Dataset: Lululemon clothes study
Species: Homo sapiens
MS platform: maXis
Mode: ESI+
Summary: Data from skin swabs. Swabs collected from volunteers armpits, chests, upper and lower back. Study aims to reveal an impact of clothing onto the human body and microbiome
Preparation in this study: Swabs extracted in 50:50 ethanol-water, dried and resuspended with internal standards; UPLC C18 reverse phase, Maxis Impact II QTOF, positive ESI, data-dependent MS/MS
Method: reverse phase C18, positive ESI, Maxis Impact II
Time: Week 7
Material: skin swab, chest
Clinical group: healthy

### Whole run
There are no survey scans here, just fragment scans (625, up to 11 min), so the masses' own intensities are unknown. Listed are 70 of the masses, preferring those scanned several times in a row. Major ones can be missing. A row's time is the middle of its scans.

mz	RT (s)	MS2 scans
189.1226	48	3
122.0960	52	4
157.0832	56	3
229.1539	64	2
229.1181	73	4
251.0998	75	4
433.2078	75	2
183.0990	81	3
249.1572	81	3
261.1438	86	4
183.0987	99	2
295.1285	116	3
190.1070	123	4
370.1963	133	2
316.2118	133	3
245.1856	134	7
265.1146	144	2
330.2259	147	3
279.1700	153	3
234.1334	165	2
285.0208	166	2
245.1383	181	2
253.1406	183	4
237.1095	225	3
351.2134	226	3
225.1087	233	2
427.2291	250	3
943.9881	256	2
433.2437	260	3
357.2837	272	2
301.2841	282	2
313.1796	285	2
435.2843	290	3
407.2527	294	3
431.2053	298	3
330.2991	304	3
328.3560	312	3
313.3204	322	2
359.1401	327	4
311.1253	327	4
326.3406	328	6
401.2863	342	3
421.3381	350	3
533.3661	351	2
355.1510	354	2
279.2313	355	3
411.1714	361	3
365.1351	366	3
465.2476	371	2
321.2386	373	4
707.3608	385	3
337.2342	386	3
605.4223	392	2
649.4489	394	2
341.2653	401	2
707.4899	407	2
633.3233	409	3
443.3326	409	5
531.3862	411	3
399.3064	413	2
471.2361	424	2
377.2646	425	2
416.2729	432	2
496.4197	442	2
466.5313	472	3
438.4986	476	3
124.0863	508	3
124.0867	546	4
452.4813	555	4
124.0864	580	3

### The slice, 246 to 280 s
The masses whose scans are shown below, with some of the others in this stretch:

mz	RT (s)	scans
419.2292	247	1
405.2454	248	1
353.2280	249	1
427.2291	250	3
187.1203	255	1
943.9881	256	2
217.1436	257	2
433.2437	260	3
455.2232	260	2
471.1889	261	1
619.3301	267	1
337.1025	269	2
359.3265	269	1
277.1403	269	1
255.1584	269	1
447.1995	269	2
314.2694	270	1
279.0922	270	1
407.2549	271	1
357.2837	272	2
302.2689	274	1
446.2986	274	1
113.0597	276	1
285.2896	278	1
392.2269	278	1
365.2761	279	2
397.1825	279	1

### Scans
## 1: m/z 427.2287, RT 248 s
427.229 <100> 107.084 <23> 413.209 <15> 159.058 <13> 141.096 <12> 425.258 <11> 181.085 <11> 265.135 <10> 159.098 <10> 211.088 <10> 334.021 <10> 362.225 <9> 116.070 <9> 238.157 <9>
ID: Ion formula C20H36NaO8+; adduct and structure open. Another ion of the same compound would help confirm this.

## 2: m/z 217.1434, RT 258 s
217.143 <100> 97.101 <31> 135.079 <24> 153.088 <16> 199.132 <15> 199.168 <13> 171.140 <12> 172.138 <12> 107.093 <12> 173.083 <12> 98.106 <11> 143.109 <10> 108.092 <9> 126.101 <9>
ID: [M+H]+ of C11H20O4; best candidate, uncertain: azelaic acid monoethyl ester, CCOC(=O)CCCCCCCC(=O)O.
Candidates for C11H20O4 [M+H]+, with the chance of each:
- azelaic acid monoethyl ester, CCOC(=O)CCCCCCCC(=O)O, p=54%
- none of these, p=46%
Annotated peaks:
- 97.101: C7H13+
- 135.079: C9H11O+
- 171.140: C10H19O2+ (loss of CH2O2)
- 173.083: C8H13O4+ (loss of C3H8)
- 199.132: C11H19O3+ (loss of H2O)
- 217.143: precursor

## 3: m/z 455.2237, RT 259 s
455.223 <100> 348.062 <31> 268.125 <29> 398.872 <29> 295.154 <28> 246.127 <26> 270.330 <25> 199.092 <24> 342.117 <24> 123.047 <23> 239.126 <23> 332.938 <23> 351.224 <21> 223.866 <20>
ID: Tentative composition C21H36NaO9+. Another ion of the same compound would help confirm this.

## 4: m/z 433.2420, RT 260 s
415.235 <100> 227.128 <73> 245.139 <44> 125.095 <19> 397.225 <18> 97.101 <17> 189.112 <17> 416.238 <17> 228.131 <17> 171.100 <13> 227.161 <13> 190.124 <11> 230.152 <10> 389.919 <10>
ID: Tentative composition C21H37O9+.
Annotated peaks:
- 97.101: C7H13+
- 125.095: C8H13O+
- 171.100: C9H15O3+
- 189.112: C9H17O4+
- 227.128: C12H19O4+
- 245.139: C12H21O5+
- 397.225: C21H33O7+ (loss of 2 H2O)
- 415.235: C21H35O8+ (loss of H2O)

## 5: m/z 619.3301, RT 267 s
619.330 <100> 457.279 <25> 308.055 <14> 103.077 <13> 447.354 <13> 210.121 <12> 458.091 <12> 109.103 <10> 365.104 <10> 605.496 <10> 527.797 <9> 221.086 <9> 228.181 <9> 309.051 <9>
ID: Tentative composition C28H52NaO13+. Another ion of the same compound would help confirm this.

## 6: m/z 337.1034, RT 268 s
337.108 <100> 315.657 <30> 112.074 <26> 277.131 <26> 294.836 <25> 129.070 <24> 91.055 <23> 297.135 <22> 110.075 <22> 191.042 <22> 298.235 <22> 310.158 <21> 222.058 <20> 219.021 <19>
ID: Tentative composition C18H18NaO5+. Another ion of the same compound would help confirm this. Some main peaks are unassigned, so the spectrum may be mixed.

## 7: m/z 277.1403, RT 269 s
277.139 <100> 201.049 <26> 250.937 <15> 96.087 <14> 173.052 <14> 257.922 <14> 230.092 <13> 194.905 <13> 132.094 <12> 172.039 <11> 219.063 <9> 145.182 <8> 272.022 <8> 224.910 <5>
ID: Tentative composition C14H22NaO4+. Another ion of the same compound would help confirm this.

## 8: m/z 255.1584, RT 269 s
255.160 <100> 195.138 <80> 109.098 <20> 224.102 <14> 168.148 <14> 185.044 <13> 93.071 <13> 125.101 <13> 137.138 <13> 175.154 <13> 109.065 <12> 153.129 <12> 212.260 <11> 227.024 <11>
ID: Tentative composition C14H23O4+. This scan alone may not settle the call.

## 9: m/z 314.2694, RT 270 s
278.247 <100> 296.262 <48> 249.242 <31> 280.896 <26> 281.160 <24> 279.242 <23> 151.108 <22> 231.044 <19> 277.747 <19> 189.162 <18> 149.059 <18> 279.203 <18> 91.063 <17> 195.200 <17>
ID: Ion formula C18H36NO3+; adduct and structure open.

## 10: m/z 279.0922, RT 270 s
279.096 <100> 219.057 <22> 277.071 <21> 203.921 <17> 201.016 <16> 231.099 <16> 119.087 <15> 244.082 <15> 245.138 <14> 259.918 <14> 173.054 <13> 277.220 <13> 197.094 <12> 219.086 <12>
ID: Ion formula C18H16OP+; adduct and structure open. This scan alone may not settle the call. Some main peaks are unassigned, so the spectrum may be mixed.

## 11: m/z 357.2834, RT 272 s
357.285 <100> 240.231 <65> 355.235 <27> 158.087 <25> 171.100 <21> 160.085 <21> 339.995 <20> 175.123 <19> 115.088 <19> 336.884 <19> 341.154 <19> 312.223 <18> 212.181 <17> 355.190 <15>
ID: Tentative composition C18H37N4O3+. This scan alone may not settle the call.

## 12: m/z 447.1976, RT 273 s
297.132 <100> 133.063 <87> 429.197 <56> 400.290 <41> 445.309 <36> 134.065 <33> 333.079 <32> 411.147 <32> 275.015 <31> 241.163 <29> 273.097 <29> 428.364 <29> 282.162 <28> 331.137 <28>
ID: Tentative composition C24H31O8+. This scan alone may not settle the call. Some main peaks are unassigned, so the spectrum may be mixed.

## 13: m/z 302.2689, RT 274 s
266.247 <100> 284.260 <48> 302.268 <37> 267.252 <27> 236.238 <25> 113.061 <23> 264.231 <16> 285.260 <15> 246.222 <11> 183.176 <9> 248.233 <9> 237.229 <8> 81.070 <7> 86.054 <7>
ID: Tentatively the lipid SPB 17:1;O3 (C17H35NO3, [M+H]+).
Annotated peaks:
- 81.070: C6H9+
- 113.061: C6H9O2+
- 183.176: C12H23O+
- 236.238: C16H30N+
- 266.247: C17H32NO+ (loss of 2 H2O)
- 284.260: C17H34NO2+ (loss of H2O)
- 302.268: precursor

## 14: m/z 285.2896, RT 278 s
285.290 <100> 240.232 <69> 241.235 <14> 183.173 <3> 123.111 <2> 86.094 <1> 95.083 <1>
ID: C17H37N2O+; most likely C17H36N2O as [M+H]+. No structure assigned. This scan alone may not settle the call.
Annotated peaks:
- 183.173: C12H23O+
- 240.232: C15H30NO+ (loss of C2H7N)
- 285.290: precursor

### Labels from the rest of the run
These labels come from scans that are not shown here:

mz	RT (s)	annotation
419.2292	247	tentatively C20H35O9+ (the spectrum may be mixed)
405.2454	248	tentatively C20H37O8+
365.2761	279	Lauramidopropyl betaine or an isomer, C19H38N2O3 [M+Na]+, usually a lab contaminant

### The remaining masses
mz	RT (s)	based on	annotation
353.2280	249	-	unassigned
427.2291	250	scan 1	probably C20H36NaO8+
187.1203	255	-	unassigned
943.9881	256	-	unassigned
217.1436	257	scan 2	tentatively azelaic acid monoethyl ester, C11H20O4 [M+H]+
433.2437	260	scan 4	tentatively C21H37O9+
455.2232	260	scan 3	tentatively C21H36NaO9+
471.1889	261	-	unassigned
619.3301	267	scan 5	tentatively C28H52NaO13+
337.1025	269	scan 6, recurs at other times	tentatively C18H18NaO5+ (the spectrum may be mixed) (perhaps background, or a peak's tail)
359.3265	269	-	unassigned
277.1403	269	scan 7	tentatively C14H22NaO4+
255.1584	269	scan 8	tentatively C14H23O4+
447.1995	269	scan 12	tentatively C24H31O8+ (the spectrum may be mixed)
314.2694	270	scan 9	probably C18H36NO3+
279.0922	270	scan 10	probably C18H16OP+ (the spectrum may be mixed)
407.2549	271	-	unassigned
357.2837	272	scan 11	tentatively C18H37N4O3+
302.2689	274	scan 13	tentatively SPB 17:1;O3, C17H35NO3 [M+H]+
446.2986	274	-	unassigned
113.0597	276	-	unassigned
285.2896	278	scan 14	probably C17H36N2O [M+H]+
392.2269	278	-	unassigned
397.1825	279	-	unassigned